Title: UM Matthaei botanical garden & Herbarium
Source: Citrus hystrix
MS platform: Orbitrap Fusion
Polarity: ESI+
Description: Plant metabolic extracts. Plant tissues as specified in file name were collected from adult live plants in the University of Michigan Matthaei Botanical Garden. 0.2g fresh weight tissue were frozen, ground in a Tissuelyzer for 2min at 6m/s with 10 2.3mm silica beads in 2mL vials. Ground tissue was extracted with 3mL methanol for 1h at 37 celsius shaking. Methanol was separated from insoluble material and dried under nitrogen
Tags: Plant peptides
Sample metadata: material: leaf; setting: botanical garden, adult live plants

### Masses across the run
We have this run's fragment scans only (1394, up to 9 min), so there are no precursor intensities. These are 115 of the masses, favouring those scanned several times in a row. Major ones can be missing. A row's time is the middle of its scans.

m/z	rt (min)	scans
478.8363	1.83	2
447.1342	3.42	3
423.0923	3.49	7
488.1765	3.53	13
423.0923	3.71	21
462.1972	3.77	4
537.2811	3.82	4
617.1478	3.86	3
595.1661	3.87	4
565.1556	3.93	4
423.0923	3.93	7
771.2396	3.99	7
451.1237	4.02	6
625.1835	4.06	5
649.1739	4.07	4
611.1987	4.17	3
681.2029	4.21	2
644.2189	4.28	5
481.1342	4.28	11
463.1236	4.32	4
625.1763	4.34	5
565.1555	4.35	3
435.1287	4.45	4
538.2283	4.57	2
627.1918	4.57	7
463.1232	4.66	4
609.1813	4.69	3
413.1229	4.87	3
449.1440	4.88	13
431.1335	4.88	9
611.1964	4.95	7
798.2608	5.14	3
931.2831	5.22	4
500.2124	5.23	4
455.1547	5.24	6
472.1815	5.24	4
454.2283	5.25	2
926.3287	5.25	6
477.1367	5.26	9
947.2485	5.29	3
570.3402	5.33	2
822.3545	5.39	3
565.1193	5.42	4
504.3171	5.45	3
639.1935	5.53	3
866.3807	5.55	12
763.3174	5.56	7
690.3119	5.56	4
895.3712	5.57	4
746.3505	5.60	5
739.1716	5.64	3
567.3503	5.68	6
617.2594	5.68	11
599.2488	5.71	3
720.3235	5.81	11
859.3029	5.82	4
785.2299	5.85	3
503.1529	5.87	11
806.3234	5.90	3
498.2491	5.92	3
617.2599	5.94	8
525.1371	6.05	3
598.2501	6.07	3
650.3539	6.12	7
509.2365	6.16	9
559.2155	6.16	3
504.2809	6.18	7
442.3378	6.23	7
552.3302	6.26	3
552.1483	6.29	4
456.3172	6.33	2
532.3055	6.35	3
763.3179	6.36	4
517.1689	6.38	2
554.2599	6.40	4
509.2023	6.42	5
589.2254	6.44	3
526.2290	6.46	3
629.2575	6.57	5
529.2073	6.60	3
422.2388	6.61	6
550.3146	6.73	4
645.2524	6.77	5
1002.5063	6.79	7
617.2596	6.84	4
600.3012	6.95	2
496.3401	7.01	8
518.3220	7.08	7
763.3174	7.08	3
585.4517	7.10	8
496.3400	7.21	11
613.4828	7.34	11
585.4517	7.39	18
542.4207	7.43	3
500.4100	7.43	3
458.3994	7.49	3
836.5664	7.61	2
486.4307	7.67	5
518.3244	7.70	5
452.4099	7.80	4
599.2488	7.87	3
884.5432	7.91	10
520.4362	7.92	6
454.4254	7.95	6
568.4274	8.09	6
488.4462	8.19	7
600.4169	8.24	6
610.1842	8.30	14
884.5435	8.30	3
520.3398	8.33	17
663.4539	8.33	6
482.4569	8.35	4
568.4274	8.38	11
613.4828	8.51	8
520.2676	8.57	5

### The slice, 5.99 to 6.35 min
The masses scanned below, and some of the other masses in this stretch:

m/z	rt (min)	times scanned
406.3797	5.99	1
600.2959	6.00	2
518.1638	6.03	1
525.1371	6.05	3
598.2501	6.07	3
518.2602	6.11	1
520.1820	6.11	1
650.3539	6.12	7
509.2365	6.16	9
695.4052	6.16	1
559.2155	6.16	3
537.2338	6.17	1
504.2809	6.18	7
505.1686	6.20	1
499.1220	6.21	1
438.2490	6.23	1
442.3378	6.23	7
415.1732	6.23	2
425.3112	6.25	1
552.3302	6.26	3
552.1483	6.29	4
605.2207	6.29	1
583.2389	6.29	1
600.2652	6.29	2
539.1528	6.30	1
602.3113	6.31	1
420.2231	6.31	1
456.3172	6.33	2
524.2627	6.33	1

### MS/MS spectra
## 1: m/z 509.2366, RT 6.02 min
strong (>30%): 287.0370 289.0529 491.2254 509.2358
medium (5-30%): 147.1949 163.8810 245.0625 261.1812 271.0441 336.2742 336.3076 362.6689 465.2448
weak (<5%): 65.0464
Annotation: Likely formula C24H38O10 ([M+Na]+, ion C24H38NaO10+).
Annotated peaks: 245.0625 C8H14NaO7+; 271.0441 C11H11O8+; 287.0370 C9H12NaO9+; 289.0529 C9H14NaO9+; 465.2448 C23H38NaO8+ loss of CO2; 491.2254 C24H36NaO9+ loss of H2O; 509.2358 C24H38NaO10+ precursor

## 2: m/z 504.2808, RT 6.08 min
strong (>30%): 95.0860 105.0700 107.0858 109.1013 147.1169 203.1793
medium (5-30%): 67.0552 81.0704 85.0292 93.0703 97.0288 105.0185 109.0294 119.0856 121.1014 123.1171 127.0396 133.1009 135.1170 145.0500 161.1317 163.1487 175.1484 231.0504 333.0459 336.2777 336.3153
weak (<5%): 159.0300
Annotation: Elutes with scan 1, and the two masses fit one molecule, C24H38O10, as [M+Na]+ there and [M+NH4]+ here. So this ion is probably C24H42NO10+.
Annotated peaks: 67.0552 C5H7+; 81.0704 C6H9+; 85.0292 C4H5O2+; 93.0703 C7H9+; 95.0860 C7H11+; 97.0288 C5H5O2+; 105.0185 C3H5O4+; 105.0700 C8H9+; 107.0858 C8H11+; 109.0294 C6H5O2+; 109.1013 C8H13+; 119.0856 C9H11+; 121.1014 C9H13+; 123.1171 C9H15+; 127.0396 C6H7O3+; 133.1009 C10H13+; 135.1170 C10H15+; 145.0500 C6H9O4+; 147.1169 C11H15+; 161.1317 C12H17+; 163.1487 C12H19+; 175.1484 C13H19+; 203.1793 C15H23+; 231.0504 C9H11O7+

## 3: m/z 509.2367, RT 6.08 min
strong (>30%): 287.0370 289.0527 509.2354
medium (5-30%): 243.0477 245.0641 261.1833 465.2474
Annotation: Likely formula C24H38O10 ([M+Na]+, ion C24H38NaO10+).
Annotated peaks: 243.0477 C8H12NaO7+; 245.0641 C8H14NaO7+; 261.1833 C15H26NaO2+; 287.0370 C9H12NaO9+; 289.0527 C9H14NaO9+; 465.2474 C23H38NaO8+ loss of CO2; 509.2354 C24H38NaO10+ precursor

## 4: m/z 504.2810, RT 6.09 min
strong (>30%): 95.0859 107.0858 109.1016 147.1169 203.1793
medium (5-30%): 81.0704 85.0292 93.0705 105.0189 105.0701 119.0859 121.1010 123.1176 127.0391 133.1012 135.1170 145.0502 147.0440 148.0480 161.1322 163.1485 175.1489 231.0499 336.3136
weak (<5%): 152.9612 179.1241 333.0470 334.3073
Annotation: Comes out with scan 1, and the two masses fit one molecule, C24H38O10, as [M+Na]+ there and [M+NH4]+ here. That would make the ion C24H42NO10+.
Annotated peaks: 81.0704 C6H9+; 85.0292 C4H5O2+; 93.0705 C7H9+; 95.0859 C7H11+; 105.0189 C3H5O4+; 105.0701 C8H9+; 107.0858 C8H11+; 109.1016 C8H13+; 119.0859 C9H11+; 121.1010 C9H13+; 123.1176 C9H15+; 127.0391 C6H7O3+; 133.1012 C10H13+; 135.1170 C10H15+; 145.0502 C6H9O4+; 147.0440 C9H7O2+; 147.1169 C11H15+; 161.1322 C12H17+; 163.1485 C12H19+; 175.1489 C13H19+; 203.1793 C15H23+; 231.0499 C9H11O7+

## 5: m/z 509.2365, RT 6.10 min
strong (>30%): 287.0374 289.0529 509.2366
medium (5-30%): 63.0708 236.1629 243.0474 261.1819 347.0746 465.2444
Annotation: Likely formula C24H38O10 ([M+Na]+, ion C24H38NaO10+).
Annotated peaks: 243.0474 C8H12NaO7+; 261.1819 C15H26NaO2+; 287.0374 C9H12NaO9+; 289.0529 C9H14NaO9+; 509.2366 C24H38NaO10+ precursor

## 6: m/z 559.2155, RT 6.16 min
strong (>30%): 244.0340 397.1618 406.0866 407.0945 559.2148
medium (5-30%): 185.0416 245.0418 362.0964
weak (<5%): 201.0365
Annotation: Likely formula C27H36O11 ([M+Na]+, ion C27H36NaO11+).
Annotated peaks: 185.0416 C6H10NaO5+; 201.0365 C6H10NaO6+; 244.0340 C11H9NaO5+•; 245.0418 C11H10NaO5+; 397.1618 C21H26NaO6+; 406.0866 C17H19NaO10+•; 407.0945 C17H20NaO10+; 559.2148 C27H36NaO11+ precursor

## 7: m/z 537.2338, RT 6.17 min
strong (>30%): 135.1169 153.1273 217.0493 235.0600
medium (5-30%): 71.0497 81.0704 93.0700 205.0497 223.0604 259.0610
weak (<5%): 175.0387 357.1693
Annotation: Appears at about the same time as scan 6, and together they fit one molecule, C27H36O11, as [M+Na]+ there and [M+H]+ here. The ion is then C27H37O11+.
Annotated peaks: 71.0497 C4H7O+; 81.0704 C6H9+; 93.0700 C7H9+; 135.1169 C10H15+; 153.1273 C10H17O+; 175.0387 C10H7O3+; 205.0497 C11H9O4+; 217.0493 C12H9O4+; 223.0604 C11H11O5+; 235.0600 C12H11O5+; 259.0610 C14H11O5+; 357.1693 C21H25O5+

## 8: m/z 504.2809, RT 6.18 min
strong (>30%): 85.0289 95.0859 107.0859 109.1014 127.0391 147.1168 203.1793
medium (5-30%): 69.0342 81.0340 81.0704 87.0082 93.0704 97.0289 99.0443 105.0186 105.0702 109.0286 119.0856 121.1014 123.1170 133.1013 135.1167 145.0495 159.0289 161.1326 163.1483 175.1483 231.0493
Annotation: Comes out with scan 1, and the two masses fit one molecule, C24H38O10, as [M+Na]+ there and [M+NH4]+ here. So this ion is probably C24H42NO10+.
Annotated peaks: 69.0342 C4H5O+; 81.0340 C5H5O+; 81.0704 C6H9+; 85.0289 C4H5O2+; 87.0082 C3H3O3+; 93.0704 C7H9+; 95.0859 C7H11+; 97.0289 C5H5O2+; 99.0443 C5H7O2+; 105.0186 C3H5O4+; 105.0702 C8H9+; 107.0859 C8H11+; 109.0286 C6H5O2+; 109.1014 C8H13+; 119.0856 C9H11+; 121.1014 C9H13+; 123.1170 C9H15+; 127.0391 C6H7O3+; 133.1013 C10H13+; 135.1167 C10H15+; 145.0495 C6H9O4+; 147.1168 C11H15+; 159.0289 C6H7O5+; 161.1326 C12H17+; 163.1483 C12H19+; 175.1483 C13H19+; 203.1793 C15H23+; 231.0493 C9H11O7+

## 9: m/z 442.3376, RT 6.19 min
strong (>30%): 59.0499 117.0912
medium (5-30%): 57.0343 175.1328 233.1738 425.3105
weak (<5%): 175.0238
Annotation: [M+NH4]+ of C21H44O8, probably PPG (7), CC(O)COC(C)COC(C)COC(C)COC(C)COC(C)COC(C)CO. Likely class: Organooxygen compounds.
Candidates for C21H44O8 [M+NH4]+, with the chance of each: PPG (7), CC(O)COC(C)COC(C)COC(C)COC(C)COC(C)COC(C)CO, p=86%; CC(O)COCC(C)OCC(C)OCC(C)OCC(C)OCC(C)OCC(C)O, p=3%; something else, p=11%
Annotated peaks: 57.0343 C3H5O+; 59.0499 C3H7O+; 117.0912 C6H13O2+; 175.1328 C9H19O3+; 425.3105 C21H45O8+ loss of NH3

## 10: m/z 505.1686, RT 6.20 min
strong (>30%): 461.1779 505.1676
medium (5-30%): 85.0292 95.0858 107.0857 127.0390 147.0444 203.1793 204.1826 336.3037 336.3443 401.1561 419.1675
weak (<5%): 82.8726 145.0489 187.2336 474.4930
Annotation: Ion formula C23H30NaO11+; adduct and structure open.
Annotated peaks: 85.0292 C4H5O2+; 95.0858 C7H11+; 107.0857 C8H11+; 127.0390 C6H7O3+; 145.0489 C6H9O4+; 147.0444 C9H7O2+; 203.1793 C15H23+; 401.1561 C20H26NaO7+; 419.1675 C20H28NaO8+ loss of C3H2O3; 461.1779 C22H30NaO9+ loss of CO2; 505.1676 C23H30NaO11+ precursor

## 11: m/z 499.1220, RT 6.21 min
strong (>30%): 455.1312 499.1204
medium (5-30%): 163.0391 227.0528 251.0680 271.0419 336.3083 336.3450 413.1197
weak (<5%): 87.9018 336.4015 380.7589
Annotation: Likely formula C23H24O11 ([M+Na]+, ion C23H24NaO11+).
Candidates for C23H24O11 [M+Na]+, with the chance of each: O=C(O)CC(=O)OCC1OC(Oc2ccccc2COC(=O)c2ccccc2)C(O)C(O)C1O (in silico), p=20%; something else, p=80%
Annotated peaks: 163.0391 C9H7O3+; 227.0528 C8H12NaO6+; 251.0680 C14H12NaO3+; 271.0419 C9H12NaO8+; 413.1197 C20H22NaO8+ loss of C3H2O3; 455.1312 C22H24NaO9+ loss of CO2; 499.1204 C23H24NaO11+ precursor

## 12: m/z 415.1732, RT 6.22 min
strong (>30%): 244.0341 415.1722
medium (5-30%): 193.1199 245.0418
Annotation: Likely formula C21H28O7 ([M+Na]+, ion C21H28NaO7+). Likely class: Coumarins and derivatives.
Candidates for C21H28O7 [M+Na]+, with the chance of each: CC(=CCOc1c(CCC(=O)O)c(O)cc2occc12)CCC(O)C(C)(C)O, p=14%; COc1cc2ccc(=O)oc2c(OC)c1OCC=C(C)CCC(O)C(C)(C)O (in silico), p=12%; Altissimacoumarin C, COc1cc2ccc(=O)oc2c(OC)c1OCC(O)C(C)(O)CCC=C(C)C, p=5%; something else, p=69%
Annotated peaks: 193.1199 C10H18NaO2+; 244.0341 C11H9NaO5+•; 245.0418 C11H10NaO5+; 415.1722 C21H28NaO7+ precursor

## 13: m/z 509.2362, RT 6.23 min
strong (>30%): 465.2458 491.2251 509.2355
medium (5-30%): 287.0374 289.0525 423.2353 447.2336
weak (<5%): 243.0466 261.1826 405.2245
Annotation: Likely formula C24H38O10 ([M+Na]+, ion C24H38NaO10+).
Annotated peaks: 261.1826 C15H26NaO2+; 287.0374 C9H12NaO9+; 289.0525 C9H14NaO9+; 405.2245 C21H34NaO6+; 423.2353 C21H36NaO7+ loss of C3H2O3; 465.2458 C23H38NaO8+ loss of CO2; 491.2251 C24H36NaO9+ loss of H2O; 509.2355 C24H38NaO10+ precursor

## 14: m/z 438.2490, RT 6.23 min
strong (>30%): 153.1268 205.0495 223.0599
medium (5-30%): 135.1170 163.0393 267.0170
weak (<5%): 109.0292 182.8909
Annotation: Best ion formula, uncertain: C23H36NO7+.
Candidates for C23H35NO7 [M+H]+, with the chance of each: CC(C)Oc1cc(CCNC(=O)OC(C)(C)C)cc(C=O)c1OCC(=O)OC(C)(C)C, p=20%; something else, p=80%
Annotated peaks: 109.0292 C6H5O2+; 135.1170 C10H15+; 153.1268 C10H17O+; 163.0393 C9H7O3+; 205.0495 C11H9O4+; 223.0599 C11H11O5+

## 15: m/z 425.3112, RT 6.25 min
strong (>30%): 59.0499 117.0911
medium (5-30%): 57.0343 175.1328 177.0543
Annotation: Comes out with scan 9, and the two masses fit one molecule, C21H44O8, as [M+NH4]+ there and [M+H]+ here. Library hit: PPG (7); C21H44O8; [M+H]+; CC(O)COC(C)COC(C)COC(C)COC(C)COC(C)COC(C)CO. (Organooxygen compounds).
Annotated peaks: 57.0343 C3H5O+; 59.0499 C3H7O+; 117.0911 C6H13O2+; 175.1328 C9H19O3+

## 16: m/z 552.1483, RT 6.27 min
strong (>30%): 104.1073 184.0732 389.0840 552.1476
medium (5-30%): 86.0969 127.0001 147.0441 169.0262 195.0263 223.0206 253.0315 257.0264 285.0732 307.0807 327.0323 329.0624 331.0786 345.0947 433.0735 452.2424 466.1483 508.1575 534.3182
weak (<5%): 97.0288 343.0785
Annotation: Neutral losses: CO2 to 508.1575, C3H2O3 to 466.1483. Low-mass fragments fit 104.1073 C5H14NO+, 86.0969 C5H12N+. Commonly read as 104.1073 (choline), though other structures fit. Ranked ion formulas (unconfirmed): C26H27NNaO11+, score 0.27; C32H26NO6S+, score 0.09. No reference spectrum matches.

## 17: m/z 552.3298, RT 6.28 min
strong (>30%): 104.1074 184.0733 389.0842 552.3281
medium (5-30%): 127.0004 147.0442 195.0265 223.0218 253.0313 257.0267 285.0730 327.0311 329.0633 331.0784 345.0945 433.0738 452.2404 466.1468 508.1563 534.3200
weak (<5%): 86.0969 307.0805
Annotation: A weak lead: PC 18:1;O, C26H50NO9P, [M+H]+.
Annotated peaks: 86.0969 C5H12N+; 104.1074 C5H14NO+; 147.0442 C9H7O2+; 184.0733 C5H15NO4P+; 223.0218 C3H12O9P+; 285.0730 C9H18O8P+; 452.2404 C20H39NO8P+; 534.3200 C26H49NO8P+ loss of H2O; 552.3281 C26H51NO9P+ precursor

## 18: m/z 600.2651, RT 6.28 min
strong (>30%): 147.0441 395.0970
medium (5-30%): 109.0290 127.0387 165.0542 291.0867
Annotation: Likely formula C28H38O13 ([M+NH4]+, ion C28H42NO13+).
Annotated peaks: 109.0290 C6H5O2+; 127.0387 C6H7O3+; 147.0441 C9H7O2+; 165.0542 C9H9O3+; 291.0867 C15H15O6+; 395.0970 C18H19O10+

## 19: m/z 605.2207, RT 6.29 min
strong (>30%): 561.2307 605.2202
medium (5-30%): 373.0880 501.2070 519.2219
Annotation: Elutes with scan 18, and the two masses fit one molecule, C28H38O13, as [M+NH4]+ there and [M+Na]+ here. That would make the ion C28H38NaO13+.
Annotated peaks: 561.2307 C27H38NaO11+ loss of CO2; 605.2202 C28H38NaO13+ precursor

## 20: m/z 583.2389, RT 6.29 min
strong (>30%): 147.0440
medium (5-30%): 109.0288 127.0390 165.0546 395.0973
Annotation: Elutes with scan 18, and together they fit one molecule, C28H38O13, as [M+NH4]+ there and [M+H]+ here. That would make the ion C28H39O13+.
Annotated peaks: 109.0288 C6H5O2+; 127.0390 C6H7O3+; 147.0440 C9H7O2+; 165.0546 C9H9O3+; 395.0973 C18H19O10+

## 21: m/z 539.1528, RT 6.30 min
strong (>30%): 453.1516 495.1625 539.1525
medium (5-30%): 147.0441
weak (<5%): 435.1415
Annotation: Likely formula C26H28O11 ([M+Na]+, ion C26H28NaO11+). Likely class: Cinnamic acids and derivatives.
Candidates for C26H28O11 [M+Na]+, with the chance of each: O=C(O)CC(=O)OCC1OC(OCCc2ccccc2)C(OC(=O)C=Cc2ccc(O)cc2)C(O)C1O (in silico), p=12%; something else, p=88%
Annotated peaks: 147.0441 C9H7O2+; 435.1415 C23H24NaO7+; 453.1516 C23H26NaO8+ loss of C3H2O3; 495.1625 C25H28NaO9+ loss of CO2; 539.1525 C26H28NaO11+ precursor

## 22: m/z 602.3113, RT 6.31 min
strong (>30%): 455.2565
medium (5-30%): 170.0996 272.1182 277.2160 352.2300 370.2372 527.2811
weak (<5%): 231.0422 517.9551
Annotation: Ranked ion formulas (unconfirmed): C31H49NNaO7S+, score 0.14. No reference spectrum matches.

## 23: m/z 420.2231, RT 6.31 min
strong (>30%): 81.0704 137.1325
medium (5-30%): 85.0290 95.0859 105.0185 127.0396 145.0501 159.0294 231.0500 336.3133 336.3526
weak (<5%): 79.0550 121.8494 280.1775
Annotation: Likely formula C19H30O9 ([M+NH4]+, ion C19H34NO9+).
Candidates for C19H30O9 [M+NH4]+, with the chance of each: C=CC(C)(CCC=C(C)C)OC1OC(COC(=O)CC(=O)O)C(O)C(O)C1O, p=44%; CC(C)=CCCC(C)=CCOC1OC(COC(=O)CC(=O)O)C(O)C(O)C1O, p=33%; something else, p=23%
Annotated peaks: 79.0550 C6H7+; 81.0704 C6H9+; 85.0290 C4H5O2+; 95.0859 C7H11+; 105.0185 C3H5O4+; 127.0396 C6H7O3+; 137.1325 C10H17+; 145.0501 C6H9O4+; 159.0294 C6H7O5+; 231.0500 C9H11O7+

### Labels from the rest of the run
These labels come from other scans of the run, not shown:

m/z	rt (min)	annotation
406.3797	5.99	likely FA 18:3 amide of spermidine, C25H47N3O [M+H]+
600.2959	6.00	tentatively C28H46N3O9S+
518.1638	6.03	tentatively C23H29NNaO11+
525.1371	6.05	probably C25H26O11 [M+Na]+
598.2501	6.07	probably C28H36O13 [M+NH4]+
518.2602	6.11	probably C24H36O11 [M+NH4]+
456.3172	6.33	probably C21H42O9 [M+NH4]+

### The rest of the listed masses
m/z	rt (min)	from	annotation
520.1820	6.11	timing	probably [M+NH4]+ of the molecule that gives 525.1371 (C25H26O11)
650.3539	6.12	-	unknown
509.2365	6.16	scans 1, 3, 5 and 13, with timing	probably [M+Na]+ of the molecule that gives 504.2809 (C24H38O10)
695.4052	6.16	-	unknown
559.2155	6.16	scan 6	probably C27H36O11 [M+Na]+
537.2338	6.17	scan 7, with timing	probably [M+H]+ of the molecule that gives 559.2155 (C27H36O11)
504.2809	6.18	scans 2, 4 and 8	probably C24H38O10 [M+NH4]+
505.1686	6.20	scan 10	C23H30NaO11+
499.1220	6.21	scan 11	probably C23H24O11 [M+Na]+
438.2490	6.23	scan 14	tentatively C23H36NO7+
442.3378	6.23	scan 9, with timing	probably [M+NH4]+ of the molecule that gives 425.3112 (putatively PPG (7)), usually a lab contaminant
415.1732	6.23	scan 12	probably C21H28O7 [M+Na]+
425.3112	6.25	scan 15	putatively PPG (7), C21H44O8 [M+H]+, usually a lab contaminant
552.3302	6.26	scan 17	tentatively PC 18:1;O, C26H50NO9P [M+H]+
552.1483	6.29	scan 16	unknown
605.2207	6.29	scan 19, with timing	probably [M+Na]+ of the molecule that gives 600.2652 (C28H38O13)
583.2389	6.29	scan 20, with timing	probably [M+H]+ of the molecule that gives 600.2652 (C28H38O13)
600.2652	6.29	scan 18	probably C28H38O13 [M+NH4]+
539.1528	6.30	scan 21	probably C26H28O11 [M+Na]+
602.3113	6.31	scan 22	unknown
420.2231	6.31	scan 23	probably C19H30O9 [M+NH4]+
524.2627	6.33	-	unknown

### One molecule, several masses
- At 6.05 min, 2 masses probably come from one molecule, C25H26O11: 525.1371 [M+Na]+ and 520.1820 [M+NH4]+.
- At 6.16 min, 2 masses probably come from one molecule, C27H36O11: 559.2155 [M+Na]+ and 537.2338 [M+H]+.
- At 6.18 min, 2 masses probably come from one molecule, C24H38O10: 504.2809 [M+NH4]+ and 509.2365 [M+Na]+.
- At 6.25 min, 2 masses probably come from one molecule, putatively PPG (7) (C21H44O8), usually a lab contaminant: 425.3112 [M+H]+ and 442.3378 [M+NH4]+.
- At 6.29 min, 3 masses probably come from one molecule, C28H38O13: 600.2652 [M+NH4]+, 583.2389 [M+H]+ and 605.2207 [M+Na]+.